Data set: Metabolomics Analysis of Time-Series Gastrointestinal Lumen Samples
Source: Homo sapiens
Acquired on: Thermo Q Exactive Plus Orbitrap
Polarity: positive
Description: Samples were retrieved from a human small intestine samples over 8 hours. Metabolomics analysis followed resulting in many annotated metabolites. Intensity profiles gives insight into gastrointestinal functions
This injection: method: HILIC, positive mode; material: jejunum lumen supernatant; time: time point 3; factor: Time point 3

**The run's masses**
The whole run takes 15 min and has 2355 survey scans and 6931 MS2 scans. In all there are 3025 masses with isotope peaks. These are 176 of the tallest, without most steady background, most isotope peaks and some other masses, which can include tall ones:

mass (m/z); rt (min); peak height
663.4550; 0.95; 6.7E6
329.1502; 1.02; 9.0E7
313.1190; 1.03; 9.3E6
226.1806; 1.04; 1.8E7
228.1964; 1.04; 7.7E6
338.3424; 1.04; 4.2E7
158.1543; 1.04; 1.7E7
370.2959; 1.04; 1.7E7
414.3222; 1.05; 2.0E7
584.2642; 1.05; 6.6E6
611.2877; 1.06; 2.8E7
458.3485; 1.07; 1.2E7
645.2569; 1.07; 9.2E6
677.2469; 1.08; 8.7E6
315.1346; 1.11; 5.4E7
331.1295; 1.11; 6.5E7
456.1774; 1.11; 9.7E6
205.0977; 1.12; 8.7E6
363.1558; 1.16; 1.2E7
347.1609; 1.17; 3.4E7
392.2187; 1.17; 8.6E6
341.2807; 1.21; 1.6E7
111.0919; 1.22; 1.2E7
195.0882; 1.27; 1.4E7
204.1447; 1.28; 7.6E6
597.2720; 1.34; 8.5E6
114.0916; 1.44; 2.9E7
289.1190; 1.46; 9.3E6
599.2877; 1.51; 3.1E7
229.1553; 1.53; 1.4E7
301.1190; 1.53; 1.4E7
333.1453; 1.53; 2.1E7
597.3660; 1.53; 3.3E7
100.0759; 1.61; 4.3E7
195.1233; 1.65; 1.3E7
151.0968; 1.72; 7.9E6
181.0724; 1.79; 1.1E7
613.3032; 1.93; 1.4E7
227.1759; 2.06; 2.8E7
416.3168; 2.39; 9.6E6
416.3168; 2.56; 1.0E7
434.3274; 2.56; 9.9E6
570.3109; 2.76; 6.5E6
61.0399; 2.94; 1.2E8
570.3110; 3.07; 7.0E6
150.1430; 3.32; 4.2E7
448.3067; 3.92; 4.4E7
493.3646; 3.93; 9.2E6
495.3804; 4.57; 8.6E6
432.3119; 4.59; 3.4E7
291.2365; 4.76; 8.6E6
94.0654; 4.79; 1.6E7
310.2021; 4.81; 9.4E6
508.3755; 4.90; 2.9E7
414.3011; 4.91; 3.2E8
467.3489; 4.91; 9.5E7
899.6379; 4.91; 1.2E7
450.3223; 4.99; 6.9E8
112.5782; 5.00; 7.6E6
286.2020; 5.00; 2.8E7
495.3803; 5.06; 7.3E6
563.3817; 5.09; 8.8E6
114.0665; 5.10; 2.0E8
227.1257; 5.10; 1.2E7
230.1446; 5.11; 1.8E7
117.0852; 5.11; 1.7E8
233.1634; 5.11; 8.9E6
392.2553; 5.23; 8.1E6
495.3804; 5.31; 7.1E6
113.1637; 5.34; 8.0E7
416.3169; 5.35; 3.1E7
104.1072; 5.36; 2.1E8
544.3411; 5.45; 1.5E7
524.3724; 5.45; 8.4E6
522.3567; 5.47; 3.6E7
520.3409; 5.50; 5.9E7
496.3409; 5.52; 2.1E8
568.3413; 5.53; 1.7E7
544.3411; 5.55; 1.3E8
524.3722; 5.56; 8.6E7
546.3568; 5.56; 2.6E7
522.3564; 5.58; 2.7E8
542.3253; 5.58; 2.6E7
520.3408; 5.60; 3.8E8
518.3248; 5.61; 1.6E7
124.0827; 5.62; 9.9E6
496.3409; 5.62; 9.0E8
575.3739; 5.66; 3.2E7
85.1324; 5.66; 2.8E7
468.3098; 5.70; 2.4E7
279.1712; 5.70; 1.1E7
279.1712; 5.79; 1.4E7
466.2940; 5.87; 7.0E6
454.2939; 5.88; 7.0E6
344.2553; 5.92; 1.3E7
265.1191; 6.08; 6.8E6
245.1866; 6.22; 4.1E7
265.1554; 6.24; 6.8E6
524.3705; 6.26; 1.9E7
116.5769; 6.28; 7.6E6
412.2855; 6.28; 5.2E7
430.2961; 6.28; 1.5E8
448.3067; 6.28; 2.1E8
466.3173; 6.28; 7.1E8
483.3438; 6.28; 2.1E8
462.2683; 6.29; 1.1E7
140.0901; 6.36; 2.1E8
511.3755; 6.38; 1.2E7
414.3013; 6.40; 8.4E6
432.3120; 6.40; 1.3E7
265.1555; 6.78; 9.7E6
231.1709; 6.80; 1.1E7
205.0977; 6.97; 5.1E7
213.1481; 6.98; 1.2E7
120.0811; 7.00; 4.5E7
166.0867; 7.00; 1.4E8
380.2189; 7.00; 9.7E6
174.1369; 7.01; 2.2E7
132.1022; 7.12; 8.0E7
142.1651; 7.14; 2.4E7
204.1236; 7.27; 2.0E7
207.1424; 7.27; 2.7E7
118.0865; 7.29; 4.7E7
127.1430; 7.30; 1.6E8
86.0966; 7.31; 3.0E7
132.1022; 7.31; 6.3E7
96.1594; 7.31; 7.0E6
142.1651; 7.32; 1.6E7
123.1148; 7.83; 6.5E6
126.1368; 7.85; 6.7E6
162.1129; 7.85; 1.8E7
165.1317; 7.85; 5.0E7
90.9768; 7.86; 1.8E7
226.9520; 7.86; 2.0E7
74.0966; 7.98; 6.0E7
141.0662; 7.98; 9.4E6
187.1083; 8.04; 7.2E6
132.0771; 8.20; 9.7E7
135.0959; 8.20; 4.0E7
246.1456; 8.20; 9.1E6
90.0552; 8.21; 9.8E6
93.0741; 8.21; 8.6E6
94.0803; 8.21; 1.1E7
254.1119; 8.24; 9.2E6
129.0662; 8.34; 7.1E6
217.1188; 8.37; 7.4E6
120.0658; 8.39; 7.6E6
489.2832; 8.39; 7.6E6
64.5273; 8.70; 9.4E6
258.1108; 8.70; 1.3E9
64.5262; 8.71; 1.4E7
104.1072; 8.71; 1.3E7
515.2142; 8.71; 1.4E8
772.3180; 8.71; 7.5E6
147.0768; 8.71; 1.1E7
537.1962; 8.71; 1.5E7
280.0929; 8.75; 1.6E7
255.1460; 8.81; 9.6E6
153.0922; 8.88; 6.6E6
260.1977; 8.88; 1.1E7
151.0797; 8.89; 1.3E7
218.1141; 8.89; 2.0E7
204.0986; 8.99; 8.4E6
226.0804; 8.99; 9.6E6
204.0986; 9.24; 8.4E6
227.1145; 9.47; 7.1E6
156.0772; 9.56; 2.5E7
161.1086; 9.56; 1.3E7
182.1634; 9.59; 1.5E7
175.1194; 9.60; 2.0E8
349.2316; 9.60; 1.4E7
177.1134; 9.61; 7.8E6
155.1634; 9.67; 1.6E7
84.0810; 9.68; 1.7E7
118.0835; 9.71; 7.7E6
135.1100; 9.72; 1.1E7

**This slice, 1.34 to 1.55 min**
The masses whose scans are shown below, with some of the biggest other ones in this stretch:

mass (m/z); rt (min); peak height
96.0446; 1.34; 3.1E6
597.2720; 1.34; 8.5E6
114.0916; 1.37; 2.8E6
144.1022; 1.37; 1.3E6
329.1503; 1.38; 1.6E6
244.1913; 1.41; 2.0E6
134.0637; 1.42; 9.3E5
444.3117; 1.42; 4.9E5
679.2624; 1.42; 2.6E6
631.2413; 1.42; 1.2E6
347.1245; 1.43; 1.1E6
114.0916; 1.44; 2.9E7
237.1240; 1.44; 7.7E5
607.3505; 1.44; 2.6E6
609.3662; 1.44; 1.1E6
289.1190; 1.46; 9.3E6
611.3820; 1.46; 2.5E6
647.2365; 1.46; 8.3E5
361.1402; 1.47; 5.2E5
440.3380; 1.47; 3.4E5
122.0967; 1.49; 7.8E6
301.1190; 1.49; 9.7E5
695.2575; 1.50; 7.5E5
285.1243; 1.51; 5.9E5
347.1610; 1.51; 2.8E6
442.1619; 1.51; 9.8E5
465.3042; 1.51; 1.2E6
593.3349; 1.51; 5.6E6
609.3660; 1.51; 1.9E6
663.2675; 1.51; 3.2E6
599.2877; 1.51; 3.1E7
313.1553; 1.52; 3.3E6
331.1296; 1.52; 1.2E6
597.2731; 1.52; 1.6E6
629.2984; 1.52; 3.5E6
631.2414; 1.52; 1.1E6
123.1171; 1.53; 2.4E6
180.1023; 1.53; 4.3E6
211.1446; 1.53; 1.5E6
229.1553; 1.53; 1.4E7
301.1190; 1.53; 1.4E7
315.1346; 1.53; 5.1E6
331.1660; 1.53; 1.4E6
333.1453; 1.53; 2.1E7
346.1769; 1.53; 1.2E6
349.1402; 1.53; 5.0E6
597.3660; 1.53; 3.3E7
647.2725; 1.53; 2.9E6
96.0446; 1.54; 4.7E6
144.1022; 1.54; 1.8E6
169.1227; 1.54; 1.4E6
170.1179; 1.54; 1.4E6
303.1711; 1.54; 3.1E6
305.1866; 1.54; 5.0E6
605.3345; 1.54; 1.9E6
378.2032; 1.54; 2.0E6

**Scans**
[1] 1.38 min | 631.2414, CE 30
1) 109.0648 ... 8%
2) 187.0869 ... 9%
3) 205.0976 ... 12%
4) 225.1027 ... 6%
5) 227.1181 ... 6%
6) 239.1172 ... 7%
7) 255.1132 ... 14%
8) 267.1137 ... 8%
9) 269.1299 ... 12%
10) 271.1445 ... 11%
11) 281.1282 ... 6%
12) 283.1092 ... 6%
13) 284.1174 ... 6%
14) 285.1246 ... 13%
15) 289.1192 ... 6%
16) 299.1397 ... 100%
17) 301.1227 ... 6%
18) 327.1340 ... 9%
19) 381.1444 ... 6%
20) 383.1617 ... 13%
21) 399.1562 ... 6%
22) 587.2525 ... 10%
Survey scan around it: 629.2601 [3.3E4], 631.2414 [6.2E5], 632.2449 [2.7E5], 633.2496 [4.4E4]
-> Fragment formulas: 383.1617 C21H23N2O5+, 299.1397 C17H19N2O3+, 285.1246 C16H17N2O3+, 269.1299 C16H17N2O2+, 255.1132 C15H15N2O2+, 205.0976 C11H13N2O2+. Likely formula C33H34N4O9 ([M+H]+, ion C33H35N4O9+). (p = 0.91) Likely class: Tetrapyrroles and derivatives.

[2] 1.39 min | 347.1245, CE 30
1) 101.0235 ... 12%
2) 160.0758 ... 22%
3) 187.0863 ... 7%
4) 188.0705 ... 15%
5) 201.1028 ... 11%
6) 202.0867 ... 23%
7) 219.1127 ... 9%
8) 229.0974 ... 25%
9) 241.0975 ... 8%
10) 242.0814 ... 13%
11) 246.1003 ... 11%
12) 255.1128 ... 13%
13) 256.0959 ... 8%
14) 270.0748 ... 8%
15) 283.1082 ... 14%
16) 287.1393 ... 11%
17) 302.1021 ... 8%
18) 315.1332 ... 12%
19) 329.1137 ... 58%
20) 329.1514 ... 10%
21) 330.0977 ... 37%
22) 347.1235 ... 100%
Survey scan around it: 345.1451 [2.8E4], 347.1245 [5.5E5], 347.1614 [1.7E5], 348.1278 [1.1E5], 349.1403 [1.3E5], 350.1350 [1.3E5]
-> Fragments: 330.0977 C17H16NO6+, 329.1137 C17H17N2O5+, 229.0974 C13H13N2O2+. Likely formula C17H18N2O6 ([M+H]+, ion C17H19N2O6+). (p = 0.70)

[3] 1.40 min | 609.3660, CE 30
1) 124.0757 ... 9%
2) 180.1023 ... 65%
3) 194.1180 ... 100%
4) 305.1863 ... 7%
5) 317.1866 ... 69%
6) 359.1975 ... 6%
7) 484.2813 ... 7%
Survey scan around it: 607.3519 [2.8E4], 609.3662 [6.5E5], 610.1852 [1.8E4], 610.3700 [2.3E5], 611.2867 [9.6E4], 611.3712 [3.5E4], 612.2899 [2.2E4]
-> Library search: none. Ranked ion formulas (unconfirmed): C34H49N4O6+, score 0.48. By mass alone: 124.0757 C7H10NO+.

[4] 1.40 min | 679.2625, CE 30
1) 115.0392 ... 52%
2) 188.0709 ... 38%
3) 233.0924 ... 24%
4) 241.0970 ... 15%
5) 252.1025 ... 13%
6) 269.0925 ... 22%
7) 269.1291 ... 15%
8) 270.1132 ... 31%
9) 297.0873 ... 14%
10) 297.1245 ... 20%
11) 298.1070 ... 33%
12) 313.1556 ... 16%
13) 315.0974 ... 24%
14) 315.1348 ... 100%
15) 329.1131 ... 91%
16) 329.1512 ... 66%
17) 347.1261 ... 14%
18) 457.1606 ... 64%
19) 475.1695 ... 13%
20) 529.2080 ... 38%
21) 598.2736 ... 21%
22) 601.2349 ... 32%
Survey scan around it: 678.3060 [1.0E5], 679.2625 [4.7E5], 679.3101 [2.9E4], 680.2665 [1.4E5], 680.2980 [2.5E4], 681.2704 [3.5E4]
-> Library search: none. No confident formula. By mass alone: 115.0392 C5H7O3+.

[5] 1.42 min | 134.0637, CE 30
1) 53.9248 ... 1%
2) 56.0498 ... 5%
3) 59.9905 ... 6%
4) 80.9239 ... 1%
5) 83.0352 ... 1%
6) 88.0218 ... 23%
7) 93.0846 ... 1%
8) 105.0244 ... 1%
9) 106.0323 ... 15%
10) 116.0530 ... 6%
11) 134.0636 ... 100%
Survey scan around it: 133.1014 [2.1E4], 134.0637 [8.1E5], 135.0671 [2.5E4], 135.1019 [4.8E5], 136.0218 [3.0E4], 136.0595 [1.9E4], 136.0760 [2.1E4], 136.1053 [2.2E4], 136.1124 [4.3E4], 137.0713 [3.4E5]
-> Assigned product ions: 106.0323 C3H8NOS+, 88.0218 C3H6NS+. Likely formula C5H11NOS ([M+H]+, ion C5H12NOS+). (p = 0.97)

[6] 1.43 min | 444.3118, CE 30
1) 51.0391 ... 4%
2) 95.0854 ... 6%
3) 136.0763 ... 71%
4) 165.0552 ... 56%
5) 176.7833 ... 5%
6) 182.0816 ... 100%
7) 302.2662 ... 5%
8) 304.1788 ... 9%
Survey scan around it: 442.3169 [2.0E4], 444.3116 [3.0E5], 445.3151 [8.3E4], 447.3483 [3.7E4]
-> A weak lead: FA 18:2 amide of tyrosine, C27H41NO4, [M+H]+. (p = 0.58)

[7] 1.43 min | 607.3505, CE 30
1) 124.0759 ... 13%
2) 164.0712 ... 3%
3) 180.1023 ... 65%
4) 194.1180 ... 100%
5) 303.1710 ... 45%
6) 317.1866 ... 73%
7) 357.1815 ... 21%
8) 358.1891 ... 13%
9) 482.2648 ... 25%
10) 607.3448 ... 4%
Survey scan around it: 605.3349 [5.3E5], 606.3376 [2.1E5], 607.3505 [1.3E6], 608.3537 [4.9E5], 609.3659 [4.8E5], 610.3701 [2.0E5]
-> Peaks explained: 482.2648 C27H36N3O5+, 357.1815 C20H25N2O4+, 317.1866 C18H25N2O3+, 303.1710 C17H23N2O3+, 194.1180 C11H16NO2+, 180.1023 C10H14NO2+. Likely formula C34H46N4O6 ([M+H]+, ion C34H47N4O6+). (p = 0.95) Likely class: Tetrapyrroles and derivatives.

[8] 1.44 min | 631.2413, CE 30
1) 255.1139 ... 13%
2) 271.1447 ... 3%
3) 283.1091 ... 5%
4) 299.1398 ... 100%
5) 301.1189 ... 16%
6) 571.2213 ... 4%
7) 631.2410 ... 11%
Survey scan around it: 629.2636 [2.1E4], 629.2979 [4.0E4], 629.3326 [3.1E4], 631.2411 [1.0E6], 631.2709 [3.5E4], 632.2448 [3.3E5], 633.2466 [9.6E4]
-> Likely formula C33H34N4O9 ([M+H]+, ion C33H35N4O9+). (p = 0.90) Likely class: Tetrapyrroles and derivatives.

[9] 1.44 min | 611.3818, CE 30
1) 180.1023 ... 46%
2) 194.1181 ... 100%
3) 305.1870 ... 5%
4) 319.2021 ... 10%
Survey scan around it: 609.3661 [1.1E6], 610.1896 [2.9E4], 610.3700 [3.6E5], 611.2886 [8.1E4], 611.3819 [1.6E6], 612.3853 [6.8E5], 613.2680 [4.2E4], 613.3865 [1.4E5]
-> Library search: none. Ranked ion formulas (unconfirmed): C34H51N4O6+, score 0.55. Under C34H51N4O6+: assigned ions: 319.2021 C18H27N2O3+, 305.1870 C17H25N2O3+, 194.1181 C11H16NO2+, 180.1023 C10H14NO2+.

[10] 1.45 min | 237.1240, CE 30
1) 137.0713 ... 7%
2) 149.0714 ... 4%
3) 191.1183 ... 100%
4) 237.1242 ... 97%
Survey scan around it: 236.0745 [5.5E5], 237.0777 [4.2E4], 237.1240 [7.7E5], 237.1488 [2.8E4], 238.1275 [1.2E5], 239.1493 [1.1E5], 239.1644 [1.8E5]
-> Peaks explained: 191.1183 C11H15N2O+, 137.0713 C7H9N2O+. Likely formula C12H16N2O3 ([M+H]+, ion C12H17N2O3+). (p = 0.77)

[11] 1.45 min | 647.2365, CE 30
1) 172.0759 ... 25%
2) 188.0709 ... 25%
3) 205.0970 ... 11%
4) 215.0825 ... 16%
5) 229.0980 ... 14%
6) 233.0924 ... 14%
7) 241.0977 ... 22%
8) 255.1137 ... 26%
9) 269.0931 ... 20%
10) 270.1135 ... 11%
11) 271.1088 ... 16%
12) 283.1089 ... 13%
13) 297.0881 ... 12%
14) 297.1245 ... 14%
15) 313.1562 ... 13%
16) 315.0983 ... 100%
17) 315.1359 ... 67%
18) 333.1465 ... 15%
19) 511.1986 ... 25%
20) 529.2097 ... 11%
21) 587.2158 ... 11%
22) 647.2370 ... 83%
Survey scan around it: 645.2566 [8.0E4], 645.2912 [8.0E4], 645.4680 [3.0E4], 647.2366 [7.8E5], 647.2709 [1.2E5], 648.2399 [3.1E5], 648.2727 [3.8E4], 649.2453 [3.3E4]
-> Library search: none. No confident formula. Mass differences fit C2H4O2 to 587.2158.

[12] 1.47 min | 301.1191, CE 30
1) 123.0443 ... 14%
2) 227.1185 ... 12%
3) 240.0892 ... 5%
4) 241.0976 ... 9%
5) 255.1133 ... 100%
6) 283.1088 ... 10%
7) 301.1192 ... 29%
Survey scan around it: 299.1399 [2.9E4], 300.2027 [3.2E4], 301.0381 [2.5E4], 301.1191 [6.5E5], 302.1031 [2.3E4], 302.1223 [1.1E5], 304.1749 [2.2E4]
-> Fragment formulas: 255.1133 C15H15N2O2+, 123.0443 C7H7O2+. Ion formula C16H17N2O4+; adduct and structure open. (p = 1.00)

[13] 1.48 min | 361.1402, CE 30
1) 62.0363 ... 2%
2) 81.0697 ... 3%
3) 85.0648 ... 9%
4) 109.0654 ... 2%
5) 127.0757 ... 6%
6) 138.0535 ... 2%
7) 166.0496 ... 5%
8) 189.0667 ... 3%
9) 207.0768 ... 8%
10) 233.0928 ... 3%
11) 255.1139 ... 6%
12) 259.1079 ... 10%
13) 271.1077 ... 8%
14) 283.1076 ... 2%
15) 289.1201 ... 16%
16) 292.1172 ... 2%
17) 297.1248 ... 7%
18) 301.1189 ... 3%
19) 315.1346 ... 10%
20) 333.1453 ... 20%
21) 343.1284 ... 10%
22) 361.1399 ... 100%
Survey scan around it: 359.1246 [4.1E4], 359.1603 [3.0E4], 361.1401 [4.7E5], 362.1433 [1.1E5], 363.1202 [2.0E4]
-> Assigned ions: 333.1453 C17H21N2O5+, 315.1346 C17H19N2O4+. Likely formula C18H20N2O6 ([M+H]+, ion C18H21N2O6+). (p = 0.71)

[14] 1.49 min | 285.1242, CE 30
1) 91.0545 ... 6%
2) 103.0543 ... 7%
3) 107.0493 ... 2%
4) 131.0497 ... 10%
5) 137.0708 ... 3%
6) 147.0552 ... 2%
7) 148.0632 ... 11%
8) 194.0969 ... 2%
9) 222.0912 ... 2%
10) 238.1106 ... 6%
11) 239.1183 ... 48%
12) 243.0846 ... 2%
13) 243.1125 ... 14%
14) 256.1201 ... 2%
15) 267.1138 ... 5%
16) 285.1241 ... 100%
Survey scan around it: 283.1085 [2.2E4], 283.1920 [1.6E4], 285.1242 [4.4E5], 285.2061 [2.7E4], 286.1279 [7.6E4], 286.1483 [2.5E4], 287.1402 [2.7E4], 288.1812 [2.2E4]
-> Assigned product ions: 243.1125 C14H15N2O2+, 239.1183 C15H15N2O+. Ion formula C16H17N2O3+; adduct and structure open. (p = 0.96)

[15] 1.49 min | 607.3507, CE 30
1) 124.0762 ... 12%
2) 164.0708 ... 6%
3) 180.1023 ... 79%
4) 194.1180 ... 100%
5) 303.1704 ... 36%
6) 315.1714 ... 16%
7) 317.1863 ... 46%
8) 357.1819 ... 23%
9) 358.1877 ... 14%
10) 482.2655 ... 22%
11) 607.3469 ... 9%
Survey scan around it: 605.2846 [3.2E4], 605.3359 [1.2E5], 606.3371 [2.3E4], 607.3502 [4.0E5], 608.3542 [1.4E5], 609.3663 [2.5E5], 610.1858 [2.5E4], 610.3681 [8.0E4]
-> Assigned product ions: 317.1863 C18H25N2O3+, 194.1180 C11H16NO2+, 180.1023 C10H14NO2+. Likely formula C34H46N4O6 ([M+H]+, ion C34H47N4O6+). (p = 0.95) Likely class: Tetrapyrroles and derivatives.

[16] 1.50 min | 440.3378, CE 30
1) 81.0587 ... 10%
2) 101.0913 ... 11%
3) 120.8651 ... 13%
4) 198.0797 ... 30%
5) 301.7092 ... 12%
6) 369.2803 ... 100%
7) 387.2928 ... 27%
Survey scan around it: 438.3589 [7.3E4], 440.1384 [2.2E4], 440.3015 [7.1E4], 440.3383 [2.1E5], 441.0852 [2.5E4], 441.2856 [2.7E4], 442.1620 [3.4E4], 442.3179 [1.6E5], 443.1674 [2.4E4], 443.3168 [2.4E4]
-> Likely formula C25H42O5 ([M+NH4]+, ion C25H46NO5+).

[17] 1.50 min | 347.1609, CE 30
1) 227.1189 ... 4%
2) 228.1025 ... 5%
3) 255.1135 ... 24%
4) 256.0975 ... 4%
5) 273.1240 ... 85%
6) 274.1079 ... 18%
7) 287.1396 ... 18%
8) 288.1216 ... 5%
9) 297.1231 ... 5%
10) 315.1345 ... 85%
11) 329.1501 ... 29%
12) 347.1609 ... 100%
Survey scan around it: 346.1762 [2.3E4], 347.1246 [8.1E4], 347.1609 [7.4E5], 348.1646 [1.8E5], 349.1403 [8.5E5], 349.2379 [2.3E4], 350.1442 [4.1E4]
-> Fragments: 315.1345 C17H19N2O4+, 273.1240 C15H17N2O3+. Ion formula C18H23N2O5+; adduct and structure open. (p = 0.99)

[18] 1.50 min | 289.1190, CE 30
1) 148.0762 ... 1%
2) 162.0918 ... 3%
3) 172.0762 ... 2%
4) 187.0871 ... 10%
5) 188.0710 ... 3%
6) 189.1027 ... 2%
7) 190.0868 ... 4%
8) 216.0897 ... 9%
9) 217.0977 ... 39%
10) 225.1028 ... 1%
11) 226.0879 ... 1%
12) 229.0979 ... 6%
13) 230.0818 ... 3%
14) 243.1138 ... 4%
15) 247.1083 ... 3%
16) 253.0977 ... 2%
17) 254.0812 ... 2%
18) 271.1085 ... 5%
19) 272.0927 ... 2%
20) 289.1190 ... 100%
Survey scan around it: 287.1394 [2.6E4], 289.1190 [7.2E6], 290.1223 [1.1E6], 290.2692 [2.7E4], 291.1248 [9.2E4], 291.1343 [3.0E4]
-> Fragments: 271.1085 C15H15N2O3+, 243.1138 C14H15N2O2+, 229.0979 C13H13N2O2+, 217.0977 C12H13N2O2+, 190.0868 C11H12NO2+, 187.0871 C11H11N2O+. Ion formula C15H17N2O4+; adduct and structure open. (p = 1.00)

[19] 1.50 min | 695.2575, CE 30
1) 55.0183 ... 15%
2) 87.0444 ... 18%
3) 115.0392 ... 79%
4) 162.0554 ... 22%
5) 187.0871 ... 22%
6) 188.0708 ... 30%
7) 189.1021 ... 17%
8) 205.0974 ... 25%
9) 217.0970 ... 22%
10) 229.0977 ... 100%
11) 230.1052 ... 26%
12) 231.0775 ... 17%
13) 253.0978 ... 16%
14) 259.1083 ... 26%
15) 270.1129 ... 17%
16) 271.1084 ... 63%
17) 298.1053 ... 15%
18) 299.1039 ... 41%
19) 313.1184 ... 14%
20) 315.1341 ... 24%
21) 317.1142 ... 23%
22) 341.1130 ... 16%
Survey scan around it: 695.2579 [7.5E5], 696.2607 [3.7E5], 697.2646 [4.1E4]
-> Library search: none. Ranked ion formulas (unconfirmed): C34H39N4O12+, score 0.16. By mass alone: 115.0392 C5H7O3+, 87.0444 C4H7O2+, 55.0183 C3H3O+.

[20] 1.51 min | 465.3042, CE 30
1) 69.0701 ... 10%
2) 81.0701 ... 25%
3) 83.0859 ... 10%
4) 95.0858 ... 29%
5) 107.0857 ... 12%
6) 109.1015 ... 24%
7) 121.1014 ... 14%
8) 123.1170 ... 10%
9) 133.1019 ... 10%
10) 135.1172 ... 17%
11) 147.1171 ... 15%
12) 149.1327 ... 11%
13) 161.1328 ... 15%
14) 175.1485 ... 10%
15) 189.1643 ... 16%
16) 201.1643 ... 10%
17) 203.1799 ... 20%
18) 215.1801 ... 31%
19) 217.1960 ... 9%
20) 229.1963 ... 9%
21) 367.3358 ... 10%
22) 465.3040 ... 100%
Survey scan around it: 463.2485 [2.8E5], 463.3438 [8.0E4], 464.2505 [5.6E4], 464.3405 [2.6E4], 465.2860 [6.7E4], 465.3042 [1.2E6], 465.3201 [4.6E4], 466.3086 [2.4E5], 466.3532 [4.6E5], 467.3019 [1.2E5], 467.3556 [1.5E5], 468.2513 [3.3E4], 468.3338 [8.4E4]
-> Assigned product ions: 215.1801 C16H23+, 95.0858 C7H11+. Likely formula C27H48O6S ([M+H-2H2O]+, ion C27H45O4S+). (p = 0.89). Likely class: Steroids and steroid derivatives.
Chance of each structure: CC(CCCC(C)C1CCC2C3C(O)CC4CC(O)CCC4(C)C3CCC12C)COS(=O)(=O)O as [M+H-2H2O]+ (in silico) 0.10; CC(C)=CCCC(C)C1CCC2C3CC=C4CC(OS(=O)(=O)O)CCC4(C)C3CCC12C as [M+H]+ 0.07; CC(C)C(CCC(C)C1CCC2C3C(O)CC4CC(O)CCC4(C)C3CCC12C)OS(=O)(=O)O as [M+H-2H2O]+ 0.05; not listed 0.78

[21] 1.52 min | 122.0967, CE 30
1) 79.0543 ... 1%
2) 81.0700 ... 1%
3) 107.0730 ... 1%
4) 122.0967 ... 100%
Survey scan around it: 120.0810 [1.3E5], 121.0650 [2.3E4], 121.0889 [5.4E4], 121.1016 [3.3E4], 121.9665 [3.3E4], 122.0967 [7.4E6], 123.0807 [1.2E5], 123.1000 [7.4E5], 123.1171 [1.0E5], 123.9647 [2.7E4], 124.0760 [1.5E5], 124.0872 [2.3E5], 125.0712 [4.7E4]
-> Fragment formulas: 81.0700 C6H9+, 79.0543 C6H7+. Ion formula C8H12N+; adduct and structure open. (p = 1.00)

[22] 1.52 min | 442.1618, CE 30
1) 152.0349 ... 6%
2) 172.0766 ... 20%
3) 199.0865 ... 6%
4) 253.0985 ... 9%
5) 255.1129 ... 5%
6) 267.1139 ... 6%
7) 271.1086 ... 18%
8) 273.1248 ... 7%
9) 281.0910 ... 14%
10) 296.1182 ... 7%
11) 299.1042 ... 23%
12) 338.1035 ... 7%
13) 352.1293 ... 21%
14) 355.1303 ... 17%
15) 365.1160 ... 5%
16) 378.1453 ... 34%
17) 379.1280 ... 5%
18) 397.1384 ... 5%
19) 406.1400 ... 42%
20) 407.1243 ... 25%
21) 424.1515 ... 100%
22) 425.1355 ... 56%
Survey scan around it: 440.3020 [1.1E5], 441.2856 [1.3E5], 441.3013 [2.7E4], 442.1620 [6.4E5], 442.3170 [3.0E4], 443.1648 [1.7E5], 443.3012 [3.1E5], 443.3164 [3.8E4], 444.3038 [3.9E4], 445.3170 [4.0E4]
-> Fragments: 425.1355 C22H21N2O7+, 424.1515 C22H22N3O6+, 406.1400 C22H20N3O5+, 378.1453 C21H20N3O4+. Likely formula C22H23N3O7 ([M+H]+, ion C22H24N3O7+). (p = 0.81)

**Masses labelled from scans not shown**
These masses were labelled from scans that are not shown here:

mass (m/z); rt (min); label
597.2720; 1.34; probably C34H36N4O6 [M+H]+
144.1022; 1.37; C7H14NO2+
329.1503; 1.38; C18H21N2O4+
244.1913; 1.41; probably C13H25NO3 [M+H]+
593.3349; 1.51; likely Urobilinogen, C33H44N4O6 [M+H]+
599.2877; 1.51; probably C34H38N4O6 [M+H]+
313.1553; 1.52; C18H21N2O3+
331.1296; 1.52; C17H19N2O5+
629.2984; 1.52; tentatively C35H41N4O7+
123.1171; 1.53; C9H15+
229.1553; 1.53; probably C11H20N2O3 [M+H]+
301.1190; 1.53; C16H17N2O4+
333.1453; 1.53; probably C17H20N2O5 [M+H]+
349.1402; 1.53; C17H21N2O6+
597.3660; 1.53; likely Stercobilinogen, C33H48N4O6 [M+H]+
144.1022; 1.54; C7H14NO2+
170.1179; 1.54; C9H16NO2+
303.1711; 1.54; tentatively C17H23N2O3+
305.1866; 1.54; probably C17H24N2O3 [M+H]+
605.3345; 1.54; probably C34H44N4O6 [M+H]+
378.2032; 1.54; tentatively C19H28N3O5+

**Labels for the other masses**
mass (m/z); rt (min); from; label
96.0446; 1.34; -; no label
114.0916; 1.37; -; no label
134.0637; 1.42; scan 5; probably C5H11NOS [M+H]+
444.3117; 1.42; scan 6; tentatively FA 18:2 amide of tyrosine, C27H41NO4 [M+H]+
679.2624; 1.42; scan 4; no label
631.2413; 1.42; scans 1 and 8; probably C33H34N4O9 [M+H]+
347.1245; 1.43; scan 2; probably C17H18N2O6 [M+H]+
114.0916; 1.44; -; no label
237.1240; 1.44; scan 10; probably C12H16N2O3 [M+H]+
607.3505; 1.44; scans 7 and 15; probably C34H46N4O6 [M+H]+
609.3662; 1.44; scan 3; no label
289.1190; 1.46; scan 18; C15H17N2O4+
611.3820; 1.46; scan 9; no label
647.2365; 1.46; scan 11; no label
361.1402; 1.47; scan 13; probably C18H20N2O6 [M+H]+
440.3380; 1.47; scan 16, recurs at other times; probably C25H42O5 [M+NH4]+ (perhaps background, or a peak's tail)
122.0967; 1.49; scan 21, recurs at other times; C8H12N+ (perhaps background, or a peak's tail)
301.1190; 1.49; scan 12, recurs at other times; C16H17N2O4+ (perhaps background, or a peak's tail)
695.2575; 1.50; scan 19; no label
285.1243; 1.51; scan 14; C16H17N2O3+
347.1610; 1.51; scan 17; C18H23N2O5+
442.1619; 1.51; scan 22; probably C22H23N3O7 [M+H]+
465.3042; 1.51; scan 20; probably C27H48O6S [M+H-2H2O]+
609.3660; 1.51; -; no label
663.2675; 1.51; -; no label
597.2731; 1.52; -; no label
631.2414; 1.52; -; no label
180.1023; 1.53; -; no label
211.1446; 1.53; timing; probably [M+H-H2O]+ of the molecule that gives 229.1553 (C11H20N2O3)
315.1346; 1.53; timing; probably [M+H-H2O]+ of the molecule that gives 333.1453 (C17H20N2O5)
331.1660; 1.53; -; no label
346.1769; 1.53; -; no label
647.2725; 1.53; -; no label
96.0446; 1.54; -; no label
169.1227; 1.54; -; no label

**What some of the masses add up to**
- At 1.53 min, 2 masses probably come from one molecule, C17H20N2O5: 333.1453 [M+H]+ and 315.1346 [M+H-H2O]+.
- At 1.53 min, 2 masses probably come from one molecule, C11H20N2O3: 229.1553 [M+H]+ and 211.1446 [M+H-H2O]+.